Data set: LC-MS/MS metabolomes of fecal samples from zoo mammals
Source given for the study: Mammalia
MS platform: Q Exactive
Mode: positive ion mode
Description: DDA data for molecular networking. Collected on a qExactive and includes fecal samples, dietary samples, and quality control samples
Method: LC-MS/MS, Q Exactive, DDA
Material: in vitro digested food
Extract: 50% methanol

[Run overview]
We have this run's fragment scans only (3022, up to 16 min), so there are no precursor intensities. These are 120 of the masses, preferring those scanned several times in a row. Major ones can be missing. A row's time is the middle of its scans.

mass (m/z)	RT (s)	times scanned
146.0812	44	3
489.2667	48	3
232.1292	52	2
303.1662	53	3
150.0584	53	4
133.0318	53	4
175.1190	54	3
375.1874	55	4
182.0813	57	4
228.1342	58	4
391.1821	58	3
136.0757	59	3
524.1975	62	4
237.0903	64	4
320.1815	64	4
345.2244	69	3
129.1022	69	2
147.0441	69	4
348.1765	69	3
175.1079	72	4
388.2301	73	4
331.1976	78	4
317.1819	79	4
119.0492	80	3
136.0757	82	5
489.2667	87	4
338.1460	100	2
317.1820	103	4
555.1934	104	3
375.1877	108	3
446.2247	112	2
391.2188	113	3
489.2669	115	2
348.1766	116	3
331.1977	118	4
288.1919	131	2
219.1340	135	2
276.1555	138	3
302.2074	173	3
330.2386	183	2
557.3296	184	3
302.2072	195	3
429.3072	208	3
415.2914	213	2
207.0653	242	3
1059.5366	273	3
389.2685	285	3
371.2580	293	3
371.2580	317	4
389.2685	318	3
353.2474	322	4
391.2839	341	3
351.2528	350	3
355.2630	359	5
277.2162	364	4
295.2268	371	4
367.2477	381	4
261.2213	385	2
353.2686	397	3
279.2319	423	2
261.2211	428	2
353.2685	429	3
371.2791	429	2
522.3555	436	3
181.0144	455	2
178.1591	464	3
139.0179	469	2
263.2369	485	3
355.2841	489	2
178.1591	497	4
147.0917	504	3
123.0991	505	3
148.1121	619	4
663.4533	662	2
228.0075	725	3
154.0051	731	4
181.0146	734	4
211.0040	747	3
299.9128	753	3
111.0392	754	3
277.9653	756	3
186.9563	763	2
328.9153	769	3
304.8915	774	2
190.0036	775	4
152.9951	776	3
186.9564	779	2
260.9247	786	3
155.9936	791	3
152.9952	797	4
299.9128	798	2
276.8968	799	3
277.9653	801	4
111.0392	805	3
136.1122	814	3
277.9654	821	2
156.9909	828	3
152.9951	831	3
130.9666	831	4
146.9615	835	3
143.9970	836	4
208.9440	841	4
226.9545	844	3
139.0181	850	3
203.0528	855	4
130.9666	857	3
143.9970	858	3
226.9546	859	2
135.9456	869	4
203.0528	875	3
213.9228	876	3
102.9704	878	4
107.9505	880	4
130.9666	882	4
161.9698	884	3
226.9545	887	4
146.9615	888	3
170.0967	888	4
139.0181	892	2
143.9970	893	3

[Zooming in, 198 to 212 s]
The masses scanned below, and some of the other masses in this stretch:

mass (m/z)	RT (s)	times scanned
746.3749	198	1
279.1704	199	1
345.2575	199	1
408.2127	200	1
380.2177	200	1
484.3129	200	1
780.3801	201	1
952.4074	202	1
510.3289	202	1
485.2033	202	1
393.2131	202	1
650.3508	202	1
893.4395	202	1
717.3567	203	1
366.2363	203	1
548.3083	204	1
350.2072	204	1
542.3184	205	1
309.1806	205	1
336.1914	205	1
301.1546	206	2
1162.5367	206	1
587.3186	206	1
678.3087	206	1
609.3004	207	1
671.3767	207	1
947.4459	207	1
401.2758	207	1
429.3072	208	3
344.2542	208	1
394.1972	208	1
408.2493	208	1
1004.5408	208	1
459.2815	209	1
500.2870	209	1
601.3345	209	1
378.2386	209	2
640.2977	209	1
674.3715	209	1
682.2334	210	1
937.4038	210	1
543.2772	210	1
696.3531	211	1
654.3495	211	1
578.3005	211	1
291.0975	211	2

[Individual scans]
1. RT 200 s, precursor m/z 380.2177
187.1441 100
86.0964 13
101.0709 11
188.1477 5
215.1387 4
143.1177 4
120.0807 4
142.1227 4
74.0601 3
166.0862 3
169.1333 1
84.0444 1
C19H30N3O5+; most likely C19H29N3O5 as [M+H]+. No structure assigned. Confidence 1.00. Likely class: Polypeptides.
Peak formulas, by exact mass: 86.0964: C5H12N+; 101.0709: C4H9N2O+; 143.1177: C7H15N2O+; 187.1441: C9H19N2O2+; 215.1387: C10H19N2O3+
Structure candidates for C19H29N3O5 [M+H]+, most likely first: Thr-Ile-Phe, CCC(C)C(NC(=O)C(N)C(C)O)C(=O)NC(Cc1ccccc1)C(=O)O: 44%; Thr-Leu-Phe, CC(C)CC(NC(=O)C(N)C(C)O)C(=O)NC(Cc1ccccc1)C(=O)O: 7%; none of these: 49%

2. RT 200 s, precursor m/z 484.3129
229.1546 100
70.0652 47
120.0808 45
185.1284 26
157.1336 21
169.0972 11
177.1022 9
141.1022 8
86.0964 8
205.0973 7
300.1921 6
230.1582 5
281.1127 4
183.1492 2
Ion formula probably C23H42N5O6+. Another ion of the same compound would help confirm this. Confidence 0.89.
Peak formulas, by exact mass: 70.0652: C4H8N+; 86.0964: C5H12N+; 120.0808: C8H10N+; 141.1022: C7H13N2O+; 157.1336: C8H17N2O+; 169.0972: C8H13N2O2+; 177.1022: C10H13N2O+; 185.1284: C9H17N2O2+; 205.0973: C11H13N2O2+; 229.1546: C11H21N2O3+; 300.1921: C14H26N3O4+

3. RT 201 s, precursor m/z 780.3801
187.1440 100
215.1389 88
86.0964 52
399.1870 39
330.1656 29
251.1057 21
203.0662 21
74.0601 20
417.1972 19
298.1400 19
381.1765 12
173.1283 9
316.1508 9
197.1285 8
Low-mass fragments fit 173.1283 C8H17N2O2+, 86.0964 C5H12N+, 74.0601 C3H8NO+. No formula scored well. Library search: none.

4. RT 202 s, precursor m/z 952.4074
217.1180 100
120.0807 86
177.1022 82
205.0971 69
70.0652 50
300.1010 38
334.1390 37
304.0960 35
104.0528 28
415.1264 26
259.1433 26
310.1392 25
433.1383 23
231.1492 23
Ion formula probably C41H62N9O15S+. Confidence 0.56.
Peak formulas, by exact mass: 70.0652: C4H8N+; 104.0528: C4H10NS+; 120.0807: C8H10N+; 177.1022: C10H13N2O+; 217.1180: C9H17N2O4+; 231.1492: C14H19N2O+; 259.1433: C15H19N2O2+; 310.1392: C14H20N3O5+

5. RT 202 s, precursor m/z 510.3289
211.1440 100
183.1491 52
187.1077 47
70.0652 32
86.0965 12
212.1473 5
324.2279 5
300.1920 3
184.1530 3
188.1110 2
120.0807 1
C25H44N5O6+; most likely C25H43N5O6 as [M+H]+. No structure assigned. Confidence 0.99. Likely class: Polypeptides.
Peak formulas, by exact mass: 70.0652: C4H8N+; 86.0965: C5H12N+; 183.1491: C10H19N2O+; 187.1077: C8H15N2O3+; 211.1440: C11H19N2O2+; 324.2279: C17H30N3O3+

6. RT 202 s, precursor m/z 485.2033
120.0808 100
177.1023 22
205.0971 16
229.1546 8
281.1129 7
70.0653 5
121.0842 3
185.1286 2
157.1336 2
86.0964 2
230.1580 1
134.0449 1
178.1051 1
C24H29N4O7+; most likely C24H28N4O7 as [M+H]+. No structure assigned. Confidence 0.99. Likely class: Polypeptides.
Peak formulas, by exact mass: 70.0653: C4H8N+; 120.0808: C8H10N+; 177.1023: C10H13N2O+; 205.0971: C11H13N2O2+; 229.1546: C11H21N2O3+; 281.1129: C13H17N2O5+
Structure candidates for C24H28N4O7 [M+H]+, most likely first: NCC(=O)NC(Cc1ccccc1)C(=O)NC(Cc1ccccc1)C(=O)NC(CC(=O)O)C(=O)O (in silico): 17%; NC(Cc1ccccc1)C(=O)NCC(=O)NC(Cc1ccccc1)C(=O)NC(CC(=O)O)C(=O)O (in silico): 6%; none of these: 77%

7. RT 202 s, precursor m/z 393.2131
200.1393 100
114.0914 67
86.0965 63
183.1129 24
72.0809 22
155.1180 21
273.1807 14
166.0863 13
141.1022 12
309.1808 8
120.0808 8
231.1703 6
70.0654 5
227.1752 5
C19H29N4O5+; most likely C19H28N4O5 as [M+H]+. No structure assigned. Confidence 0.95. Likely class: Polypeptides.
Peak formulas, by exact mass: 70.0654: C4H8N+; 72.0809: C4H10N+; 86.0965: C5H12N+; 114.0914: C6H12NO+; 120.0808: C8H10N+; 141.1022: C7H13N2O+; 155.1180: C8H15N2O+; 166.0863: C9H12NO2+; 183.1129: C9H15N2O2+; 200.1393: C9H18N3O2+; 227.1752: C12H23N2O2+; 231.1703: C11H23N2O3+; 273.1807: C13H25N2O4+; 309.1808: C16H25N2O4+ loss of C3H4N2O
Structure candidates for C19H28N4O5 [M+H]+, most likely first: Asn-Ile-Phe, CCC(C)C(NC(=O)C(N)CC(N)=O)C(=O)NC(Cc1ccccc1)C(=O)O: 6%; Asn-Leu-Phe, CC(C)CC(NC(=O)C(N)CC(N)=O)C(=O)NC(Cc1ccccc1)C(=O)O: 5%; none of these: 89%

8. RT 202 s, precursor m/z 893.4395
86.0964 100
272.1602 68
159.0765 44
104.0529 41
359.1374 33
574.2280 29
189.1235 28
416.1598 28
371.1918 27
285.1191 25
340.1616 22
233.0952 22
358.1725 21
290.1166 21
Tentatively CCC(C)C(NC(=O)C(N)CCC(=O)O)C(=O)NC(Cc1c[nH]c2ccccc12)C(=O)O or a related isomer (C22H30N4O6, [2M+H]+). Confidence 0.51. Likely class: Polypeptides. Another ion of the same compound would help confirm this.
Peak formulas, by exact mass: 86.0964: C5H12N+; 159.0765: C6H11N2O3+; 189.1235: C8H17N2O3+; 272.1602: C12H22N3O4+; 285.1191: C11H17N4O5+; 340.1616: C14H22N5O5+; 358.1725: C14H24N5O6+; 416.1598: C24H22N3O4+

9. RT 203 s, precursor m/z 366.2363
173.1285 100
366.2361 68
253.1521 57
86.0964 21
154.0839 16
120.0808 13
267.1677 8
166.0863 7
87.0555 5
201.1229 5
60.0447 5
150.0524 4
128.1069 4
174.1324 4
C17H33N3NaO4+; most likely C17H33N3O4 as [M+Na]+. No structure assigned. Confidence 0.95.
Peak formulas, by exact mass: 60.0447: C2H6NO+; 86.0964: C5H12N+; 87.0555: C3H7N2O+; 120.0808: C8H10N+; 128.1069: C7H14NO+; 150.0524: C6H9NNaO2+; 154.0839: C6H13NNaO2+; 166.0863: C9H12NO2+; 173.1285: C8H17N2O2+; 201.1229: C9H17N2O3+; 253.1521: C11H22N2NaO3+; 267.1677: C12H24N2NaO3+ loss of C5H9NO; 366.2361: precursor

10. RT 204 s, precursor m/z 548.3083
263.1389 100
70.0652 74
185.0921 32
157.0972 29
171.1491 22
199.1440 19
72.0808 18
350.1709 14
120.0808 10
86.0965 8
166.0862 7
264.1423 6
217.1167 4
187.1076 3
C27H42N5O7+; most likely C27H41N5O7 as [M+H]+. No structure assigned. Confidence 0.79.
Peak formulas, by exact mass: 70.0652: C4H8N+; 72.0808: C4H10N+; 86.0965: C5H12N+; 120.0808: C8H10N+; 157.0972: C7H13N2O2+; 166.0862: C9H12NO2+; 171.1491: C9H19N2O+; 185.0921: C8H13N2O3+; 199.1440: C10H19N2O2+; 263.1389: C14H19N2O3+; 350.1709: C17H24N3O5+
Structure candidates for C27H41N5O7 [M+H]+, most likely first: CCC(NC(=O)C(N)CC(C)C)C(=O)NC(CO)C(=O)N1CCCC1C(=O)NC(Cc1ccccc1)C(=O)O (in silico): 13%; none of these: 87%

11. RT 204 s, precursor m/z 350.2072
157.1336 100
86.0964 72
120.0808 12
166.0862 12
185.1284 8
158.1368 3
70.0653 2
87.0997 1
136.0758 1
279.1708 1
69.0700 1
Likely Ile-Ala-Phe, CCC(C)C(N)C(=O)NC(C)C(=O)NC(Cc1ccccc1)C(=O)O or a close isomer (C18H27N3O4, [M+H]+). Confidence 0.71. Likely class: Polypeptides.
Peak formulas, by exact mass: 86.0964: C5H12N+; 120.0808: C8H10N+; 157.1336: C8H17N2O+; 166.0862: C9H12NO2+; 185.1284: C9H17N2O2+

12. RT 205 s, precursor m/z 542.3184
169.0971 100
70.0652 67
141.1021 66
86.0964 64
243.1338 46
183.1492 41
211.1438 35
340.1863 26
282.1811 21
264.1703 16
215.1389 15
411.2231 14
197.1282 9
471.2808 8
C25H44N5O8+; most likely C25H43N5O8 as [M+H]+. No structure assigned. Confidence 1.00. Likely class: Polypeptides.
Peak formulas, by exact mass: 70.0652: C4H8N+; 86.0964: C5H12N+; 141.1021: C7H13N2O+; 169.0971: C8H13N2O2+; 183.1492: C10H19N2O+; 197.1282: C10H17N2O2+; 211.1438: C11H19N2O2+; 215.1389: C10H19N2O3+; 243.1338: C11H19N2O4+; 264.1703: C14H22N3O2+; 282.1811: C14H24N3O3+; 340.1863: C16H26N3O5+; 411.2231: C19H31N4O6+; 471.2808: C22H39N4O7+ loss of C3H5NO
Structure candidates for C25H43N5O8 [M+H]+, most likely first: CC(C)CC(NC(=O)C(CCC(=O)O)NC(=O)C(CC(C)C)NC(=O)C1CCCN1C(=O)C(C)N)C(=O)O (in silico): 7%; CCC(C)C(NC(=O)C(CCC(=O)O)NC(=O)C(CC(C)C)NC(=O)C1CCCN1C(=O)C(C)N)C(=O)O (in silico): 3%; none of these: 90%

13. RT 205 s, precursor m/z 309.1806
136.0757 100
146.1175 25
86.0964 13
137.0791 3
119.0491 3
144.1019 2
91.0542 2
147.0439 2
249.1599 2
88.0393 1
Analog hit: H-Tyr-Leu-OH | CC(C)CC(NC(=O)C(N)Cc1ccc(O)cc1)C(=O)O | [M+H]+ | delta +14.0157 | +CH2. (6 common, 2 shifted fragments) So [M+H]+ of C16H24N2O4. Reads as one more CH2 (methylated form or homolog).
Peak formulas, by exact mass: 86.0964: C5H12N+; 91.0542: C7H7+; 119.0491: C8H7O+; 136.0757: C8H10NO+; 144.1019: C7H14NO2+; 146.1175: C7H16NO2+; 147.0439: C9H7O2+; 249.1599: C14H21N2O2+ loss of C2H4O2

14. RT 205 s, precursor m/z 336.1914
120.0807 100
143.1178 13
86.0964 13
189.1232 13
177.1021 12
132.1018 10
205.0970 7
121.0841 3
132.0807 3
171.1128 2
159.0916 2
Tentatively Gly-Leu-Phe, CC(C)CC(NC(=O)CN)C(=O)NC(Cc1ccccc1)C(=O)O or a related isomer (C17H25N3O4, [M+H]+). Confidence 0.51.
Peak formulas, by exact mass: 86.0964: C5H12N+; 120.0807: C8H10N+; 132.1018: C6H14NO2+; 143.1178: C7H15N2O+; 177.1021: C10H13N2O+; 189.1232: C8H17N2O3+; 205.0970: C11H13N2O2+
Structure candidates for C17H25N3O4 [M+H]+, most likely first: Gly-Leu-Phe, CC(C)CC(NC(=O)CN)C(=O)NC(Cc1ccccc1)C(=O)O: 29%; Gly-Phe-Leu, CC(C)CC(NC(=O)C(Cc1ccccc1)NC(=O)CN)C(=O)O: 5%; Gly-Phe-Ile, CCC(C)C(NC(=O)C(Cc1ccccc1)NC(=O)CN)C(=O)O: 5%; Gly-Ile-Phe, CCC(C)C(NC(=O)CN)C(=O)NC(Cc1ccccc1)C(=O)O: 5%; none of these: 56%

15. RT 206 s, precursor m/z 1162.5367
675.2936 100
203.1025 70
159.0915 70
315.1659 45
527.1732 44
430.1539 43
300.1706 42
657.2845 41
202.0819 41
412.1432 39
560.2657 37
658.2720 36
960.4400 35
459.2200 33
Low-mass fragments fit 159.0915 C10H11N2+. No formula scored well. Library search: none.

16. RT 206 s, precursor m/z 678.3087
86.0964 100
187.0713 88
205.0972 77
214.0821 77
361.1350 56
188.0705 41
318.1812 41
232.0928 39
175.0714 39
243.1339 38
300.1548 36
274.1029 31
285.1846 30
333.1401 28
Ion formula probably C30H44N7O11+. Confidence 0.55.
Peak formulas, by exact mass: 86.0964: C5H12N+; 175.0714: C6H11N2O4+; 187.0713: C7H11N2O4+; 188.0705: C11H10NO2+; 205.0972: C11H13N2O2+; 214.0821: C8H12N3O4+; 232.0928: C8H14N3O5+; 243.1339: C11H19N2O4+; 274.1029: C10H16N3O6+; 285.1846: C19H25O2+; 300.1548: C13H22N3O5+; 318.1812: C17H24N3O3+; 361.1350: C13H21N4O8+

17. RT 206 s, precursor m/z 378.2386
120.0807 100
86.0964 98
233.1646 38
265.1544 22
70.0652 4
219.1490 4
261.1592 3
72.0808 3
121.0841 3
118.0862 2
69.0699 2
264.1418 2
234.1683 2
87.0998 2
Tentatively Ile-Phe-Val, CCC(C)C(N)C(=O)NC(Cc1ccccc1)C(=O)NC(C(=O)O)C(C)C or a related isomer (C20H31N3O4, [M+H]+). Confidence 0.56.
Peak formulas, by exact mass: 86.0964: C5H12N+; 120.0807: C8H10N+; 233.1646: C14H21N2O+; 265.1544: C14H21N2O3+

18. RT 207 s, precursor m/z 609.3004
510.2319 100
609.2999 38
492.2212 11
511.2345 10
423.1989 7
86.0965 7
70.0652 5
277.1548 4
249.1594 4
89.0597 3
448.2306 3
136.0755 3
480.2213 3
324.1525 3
C29H42N6NaO7+; most likely C29H42N6O7 as [M+Na]+. No structure assigned. Confidence 0.95.
Peak formulas, by exact mass: 70.0652: C4H8N+; 86.0965: C5H12N+; 249.1594: C14H21N2O2+; 277.1548: C15H21N2O3+; 492.2212: C24H31N5NaO5+; 510.2319: C24H33N5NaO6+ loss of C5H9NO; 609.2999: precursor

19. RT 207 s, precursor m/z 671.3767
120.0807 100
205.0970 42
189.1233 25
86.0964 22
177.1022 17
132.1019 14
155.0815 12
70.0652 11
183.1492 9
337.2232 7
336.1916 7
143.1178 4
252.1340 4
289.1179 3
Comes out with scan 14, and the two masses fit one molecule, C17H25N3O4, as [M+H]+ there and [2M+H]+ here. Without that clue: Low-mass fragments fit 155.0815 C7H11N2O2+, 132.1019 C6H14NO2+, 120.0807 C8H10N+, 86.0964 C5H12N+, 70.0652 C4H8N+. Ranked ion formulas (unconfirmed): C34H51N6O8+, score 0.14. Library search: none.

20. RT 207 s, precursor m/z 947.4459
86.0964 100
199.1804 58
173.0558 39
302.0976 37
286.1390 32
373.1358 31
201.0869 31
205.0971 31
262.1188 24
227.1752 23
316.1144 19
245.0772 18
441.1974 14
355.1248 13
Ion formula probably C42H63N10O15+. This spectrum alone may not be enough to confirm it. Confidence 0.62.
Peak formulas, by exact mass: 86.0964: C5H12N+; 173.0558: C6H9N2O4+; 199.1804: C11H23N2O+; 201.0869: C8H13N2O4+; 205.0971: C11H13N2O2+; 227.1752: C12H23N2O2+; 262.1188: C13H16N3O3+; 286.1390: C12H20N3O5+; 302.0976: C11H16N3O7+; 355.1248: C14H19N4O7+

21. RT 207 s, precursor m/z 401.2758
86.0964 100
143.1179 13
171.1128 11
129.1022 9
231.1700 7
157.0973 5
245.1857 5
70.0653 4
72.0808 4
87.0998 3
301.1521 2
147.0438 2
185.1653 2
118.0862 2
C19H37N4O5+; most likely C19H36N4O5 as [M+H]+. No structure assigned. Confidence 0.96. Likely class: Polypeptides.
Peak formulas, by exact mass: 70.0653: C4H8N+; 72.0808: C4H10N+; 86.0964: C5H12N+; 129.1022: C6H13N2O+; 143.1179: C7H15N2O+; 157.0973: C7H13N2O2+; 171.1128: C8H15N2O2+; 231.1700: C11H23N2O3+; 245.1857: C12H25N2O3+

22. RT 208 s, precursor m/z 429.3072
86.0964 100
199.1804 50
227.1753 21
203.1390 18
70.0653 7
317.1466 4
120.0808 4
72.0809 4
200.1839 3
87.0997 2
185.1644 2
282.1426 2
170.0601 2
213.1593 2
C21H41N4O5+; most likely C21H40N4O5 as [M+H]+. No structure assigned. Confidence 0.97. Likely class: Polypeptides.
Peak formulas, by exact mass: 70.0653: C4H8N+; 72.0809: C4H10N+; 86.0964: C5H12N+; 120.0808: C8H10N+; 199.1804: C11H23N2O+; 203.1390: C9H19N2O3+; 227.1753: C12H23N2O2+

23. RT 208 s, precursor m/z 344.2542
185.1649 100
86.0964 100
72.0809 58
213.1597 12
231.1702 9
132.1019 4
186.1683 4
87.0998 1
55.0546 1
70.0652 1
Appears at about the same time as scan 9, and together they fit one molecule, C17H33N3O4, as [M+Na]+ there and [M+H]+ here. So this ion is probably C17H34N3O4+.
Peak formulas, by exact mass: 72.0809: C4H10N+; 86.0964: C5H12N+; 185.1649: C10H21N2O+; 213.1597: C11H21N2O2+; 231.1702: C11H23N2O3+
Structure candidates for C17H33N3O4 [M+H]+, most likely first: Val-Ile-Ile, CCC(C)C(NC(=O)C(NC(=O)C(N)C(C)C)C(C)CC)C(=O)O: 6%; Val-Ile-Leu, CCC(C)C(NC(=O)C(N)C(C)C)C(=O)NC(CC(C)C)C(=O)O: 4%; Val-Leu-Ile, CCC(C)C(NC(=O)C(CC(C)C)NC(=O)C(N)C(C)C)C(=O)O: 3%; none of these: 87%

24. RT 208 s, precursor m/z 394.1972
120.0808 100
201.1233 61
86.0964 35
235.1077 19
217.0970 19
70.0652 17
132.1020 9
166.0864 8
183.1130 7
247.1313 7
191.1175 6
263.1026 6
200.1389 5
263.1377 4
C19H28N3O6+; most likely C19H27N3O6 as [M+H]+. No structure assigned. Confidence 0.99. Likely class: Polypeptides.
Peak formulas, by exact mass: 70.0652: C4H8N+; 86.0964: C5H12N+; 120.0808: C8H10N+; 132.1020: C6H14NO2+; 166.0864: C9H12NO2+; 183.1130: C9H15N2O2+; 191.1175: C11H15N2O+; 200.1389: C9H18N3O2+; 201.1233: C9H17N2O3+; 217.0970: C12H13N2O2+; 235.1077: C12H15N2O3+; 263.1026: C13H15N2O4+
Structure candidates for C19H27N3O6 [M+H]+, most likely first: Phe-Asp-Ile, CCC(C)C(NC(=O)C(CC(=O)O)NC(=O)C(N)Cc1ccccc1)C(=O)O: 19%; Phe-Asp-Leu, CC(C)CC(NC(=O)C(CC(=O)O)NC(=O)C(N)Cc1ccccc1)C(=O)O: 13%; none of these: 68%

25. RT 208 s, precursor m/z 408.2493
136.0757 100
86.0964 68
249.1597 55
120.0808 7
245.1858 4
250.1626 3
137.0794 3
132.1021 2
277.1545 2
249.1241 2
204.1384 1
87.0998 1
Tentatively Tyr-Leu-Ile, CCC(C)C(NC(=O)C(CC(C)C)NC(=O)C(N)Cc1ccc(O)cc1)C(=O)O or a related isomer (C21H33N3O5, [M+H]+). Confidence 0.52.
Peak formulas, by exact mass: 86.0964: C5H12N+; 120.0808: C8H10N+; 136.0757: C8H10NO+; 245.1858: C12H25N2O3+; 249.1597: C14H21N2O2+
Structure candidates for C21H33N3O5 [M+H]+, most likely first: Tyr-Leu-Leu, CC(C)CC(NC(=O)C(CC(C)C)NC(=O)C(N)Cc1ccc(O)cc1)C(=O)O: 4%; Tyr-Leu-Ile, CCC(C)C(NC(=O)C(CC(C)C)NC(=O)C(N)Cc1ccc(O)cc1)C(=O)O: 4%; Neurotensin 11-13, CCC(C)C(NC(=O)C(N)Cc1ccc(O)cc1)C(=O)NC(CC(C)C)C(=O)O: 3%; Leu-Tyr-Ile, CCC(C)C(NC(=O)C(Cc1ccc(O)cc1)NC(=O)C(N)CC(C)C)C(=O)O: 3%; none of these: 86%

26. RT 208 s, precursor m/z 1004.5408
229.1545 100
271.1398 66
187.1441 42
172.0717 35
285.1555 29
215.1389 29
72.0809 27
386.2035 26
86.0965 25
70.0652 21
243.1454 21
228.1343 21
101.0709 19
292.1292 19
C46H74N11O14+; most likely C46H73N11O14 as [M+H]+. No structure assigned. Confidence 0.82. Likely class: Polypeptides.
Peak formulas, by exact mass: 70.0652: C4H8N+; 72.0809: C4H10N+; 86.0965: C5H12N+; 101.0709: C4H9N2O+; 172.0717: C6H10N3O3+; 187.1441: C9H19N2O2+; 215.1389: C10H19N2O3+; 228.1343: C10H18N3O3+; 229.1545: C11H21N2O3+; 243.1454: C10H19N4O3+; 271.1398: C11H19N4O4+; 285.1555: C12H21N4O4+; 292.1292: C14H18N3O4+

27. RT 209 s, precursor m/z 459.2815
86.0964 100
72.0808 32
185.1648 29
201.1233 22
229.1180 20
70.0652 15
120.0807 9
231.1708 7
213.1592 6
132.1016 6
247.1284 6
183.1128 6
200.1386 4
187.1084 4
Ion formula C21H39N4O7+; adduct and structure open. Confidence 1.00. Likely class: Polypeptides.
Peak formulas, by exact mass: 70.0652: C4H8N+; 72.0808: C4H10N+; 86.0964: C5H12N+; 120.0807: C8H10N+; 132.1016: C6H14NO2+; 183.1128: C9H15N2O2+; 185.1648: C10H21N2O+; 187.1084: C8H15N2O3+; 200.1386: C9H18N3O2+; 201.1233: C9H17N2O3+; 213.1592: C11H21N2O2+; 229.1180: C10H17N2O4+; 231.1708: C11H23N2O3+; 247.1284: C10H19N2O5+

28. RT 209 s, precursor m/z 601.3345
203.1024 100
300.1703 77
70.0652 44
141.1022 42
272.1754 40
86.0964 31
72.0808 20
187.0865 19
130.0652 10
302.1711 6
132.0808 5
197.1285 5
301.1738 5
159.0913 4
Ion formula C30H45N6O7+; adduct and structure open. Confidence 1.00. Likely class: Polypeptides.
Peak formulas, by exact mass: 70.0652: C4H8N+; 72.0808: C4H10N+; 86.0964: C5H12N+; 130.0652: C9H8N+; 132.0808: C9H10N+; 141.1022: C7H13N2O+; 187.0865: C11H11N2O+; 197.1285: C10H17N2O2+; 203.1024: C8H15N2O4+; 272.1754: C16H22N3O+; 300.1703: C17H22N3O2+; 302.1711: C13H24N3O5+

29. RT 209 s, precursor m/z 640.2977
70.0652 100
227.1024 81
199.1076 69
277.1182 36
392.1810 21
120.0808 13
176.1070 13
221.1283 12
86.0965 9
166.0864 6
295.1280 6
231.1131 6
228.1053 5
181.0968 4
C32H42N5O9+; most likely C32H41N5O9 as [M+H]+. No structure assigned. Confidence 0.99.
Peak formulas, by exact mass: 70.0652: C4H8N+; 86.0965: C5H12N+; 120.0808: C8H10N+; 166.0864: C9H12NO2+; 176.1070: C11H14NO+; 181.0968: C9H13N2O2+; 199.1076: C9H15N2O3+; 221.1283: C12H17N2O2+; 227.1024: C10H15N2O4+; 231.1131: C13H15N2O2+; 277.1182: C14H17N2O4+; 295.1280: C14H19N2O5+; 392.1810: C19H26N3O6+
Structure candidates for C32H41N5O9 [M+H]+, most likely first: CC(O)C(N)C(=O)NC(Cc1ccccc1)C(=O)N1CCCC1C(=O)NC(CCC(=O)O)C(=O)NC(Cc1ccccc1)C(=O)O (in silico): 20%; CC(O)C(NC(=O)C(N)Cc1ccccc1)C(=O)N1CCCC1C(=O)NC(CCC(=O)O)C(=O)NC(Cc1ccccc1)C(=O)O (in silico): 5%; none of these: 75%

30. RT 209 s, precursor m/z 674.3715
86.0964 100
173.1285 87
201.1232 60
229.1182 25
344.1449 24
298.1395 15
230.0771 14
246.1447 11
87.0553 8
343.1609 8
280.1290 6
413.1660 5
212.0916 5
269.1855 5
Ion formula probably C29H52N7O11+. Confidence 0.57.
Peak formulas, by exact mass: 86.0964: C5H12N+; 87.0553: C3H7N2O+; 173.1285: C8H17N2O2+; 201.1232: C9H17N2O3+; 212.0916: C10H14NO4+; 229.1182: C10H17N2O4+; 230.0771: C8H12N3O5+; 246.1447: C10H20N3O4+; 269.1855: C14H25N2O3+; 280.1290: C13H18N3O4+; 298.1395: C13H20N3O5+; 344.1449: C14H22N3O7+; 413.1660: C17H25N4O8+
Structure candidates for C29H51N7O11 [M+H]+, most likely first: CC(C)CC(NC(=O)C(N)CCC(=O)O)C(=O)NC(CC(N)=O)C(=O)NC(C(=O)NC(C(=O)NC(C(=O)O)C(C)C)C(C)O)C(C)C: 6%; CC(C)CC(N)C(=O)NC(C(=O)NC(CC(N)=O)C(=O)NC(C(=O)NC(C(=O)NC(CCC(=O)O)C(=O)O)C(C)O)C(C)C)C(C)C: 6%; CCC(C)C(NC(=O)C(NC(=O)C(N)C(C)O)C(C)C)C(=O)NC(CC(=O)O)C(=O)NC(CC(C)C)C(=O)NC(CC(N)=O)C(=O)O (in silico): 4%; none of these: 84%

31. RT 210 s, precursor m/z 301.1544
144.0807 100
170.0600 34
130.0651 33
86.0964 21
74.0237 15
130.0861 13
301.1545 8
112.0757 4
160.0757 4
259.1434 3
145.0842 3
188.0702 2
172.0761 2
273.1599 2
Ion formula C17H21N2O3+; adduct and structure open. Confidence 0.99.
Peak formulas, by exact mass: 74.0237: C2H4NO2+; 86.0964: C5H12N+; 112.0757: C6H10NO+; 130.0651: C9H8N+; 130.0861: C6H12NO2+; 144.0807: C10H10N+; 170.0600: C11H8NO+; 301.1545: precursor

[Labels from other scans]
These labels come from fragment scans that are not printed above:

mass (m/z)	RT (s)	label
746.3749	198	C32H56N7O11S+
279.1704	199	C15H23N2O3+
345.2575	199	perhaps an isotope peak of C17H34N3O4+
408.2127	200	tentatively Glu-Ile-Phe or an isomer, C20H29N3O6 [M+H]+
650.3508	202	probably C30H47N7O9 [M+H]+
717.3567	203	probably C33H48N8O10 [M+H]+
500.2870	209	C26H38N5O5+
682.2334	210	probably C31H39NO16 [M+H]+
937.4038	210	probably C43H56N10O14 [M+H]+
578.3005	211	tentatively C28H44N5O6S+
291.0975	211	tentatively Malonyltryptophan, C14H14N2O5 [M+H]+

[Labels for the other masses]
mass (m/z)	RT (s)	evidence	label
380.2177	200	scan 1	probably C19H29N3O5 [M+H]+
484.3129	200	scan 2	tentatively C23H42N5O6+
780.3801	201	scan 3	no label
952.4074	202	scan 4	tentatively C41H62N9O15S+
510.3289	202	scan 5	probably C25H43N5O6 [M+H]+
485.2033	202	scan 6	probably C24H28N4O7 [M+H]+
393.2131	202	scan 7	probably C19H28N4O5 [M+H]+
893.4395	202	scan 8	tentatively CCC(C)C(NC(=O)C(N)CCC(=O)O)C(=O)NC(Cc1c[nH]c2ccccc12)C(=O)O or an isomer, C22H30N4O6 [2M+H]+
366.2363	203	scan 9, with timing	probably [M+Na]+ of the molecule that gives 344.2542 (C17H33N3O4)
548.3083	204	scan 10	probably C27H41N5O7 [M+H]+
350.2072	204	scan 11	likely Ile-Ala-Phe or an isomer, C18H27N3O4 [M+H]+
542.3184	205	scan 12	probably C25H43N5O8 [M+H]+
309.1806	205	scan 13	probably C16H24N2O4 [M+H]+
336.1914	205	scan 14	tentatively Gly-Leu-Phe or an isomer, C17H25N3O4 [M+H]+
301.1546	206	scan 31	C17H21N2O3+
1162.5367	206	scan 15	no label
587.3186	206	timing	probably [M+H]+ of the molecule that gives 609.3004 (C29H42N6O7)
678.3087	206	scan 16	tentatively C30H44N7O11+
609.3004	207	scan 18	probably C29H42N6O7 [M+Na]+
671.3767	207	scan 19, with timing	probably [2M+H]+ of the molecule that gives 336.1914 (tentatively Gly-Leu-Phe or an isomer)
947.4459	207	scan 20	tentatively C42H63N10O15+
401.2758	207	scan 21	probably C19H36N4O5 [M+H]+
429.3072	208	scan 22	probably C21H40N4O5 [M+H]+
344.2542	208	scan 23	probably C17H33N3O4 [M+H]+
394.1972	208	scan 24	probably C19H27N3O6 [M+H]+
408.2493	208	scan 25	tentatively Tyr-Leu-Ile or an isomer, C21H33N3O5 [M+H]+
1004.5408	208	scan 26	probably C46H73N11O14 [M+H]+
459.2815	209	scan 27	C21H39N4O7+
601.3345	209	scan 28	C30H45N6O7+
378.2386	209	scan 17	tentatively Ile-Phe-Val or an isomer, C20H31N3O4 [M+H]+
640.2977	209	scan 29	probably C32H41N5O9 [M+H]+
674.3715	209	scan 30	tentatively C29H52N7O11+
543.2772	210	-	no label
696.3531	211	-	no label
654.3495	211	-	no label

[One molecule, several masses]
- At 205 s, 2 masses probably come from one molecule, tentatively Gly-Leu-Phe or an isomer (C17H25N3O4): 336.1914 [M+H]+ and 671.3767 [2M+H]+.
- At 207 s, 2 masses probably come from one molecule, C29H42N6O7: 609.3004 [M+Na]+ and 587.3186 [M+H]+.
- At 208 s, 2 masses probably come from one molecule, C17H33N3O4: 344.2542 [M+H]+ and 366.2363 [M+Na]+.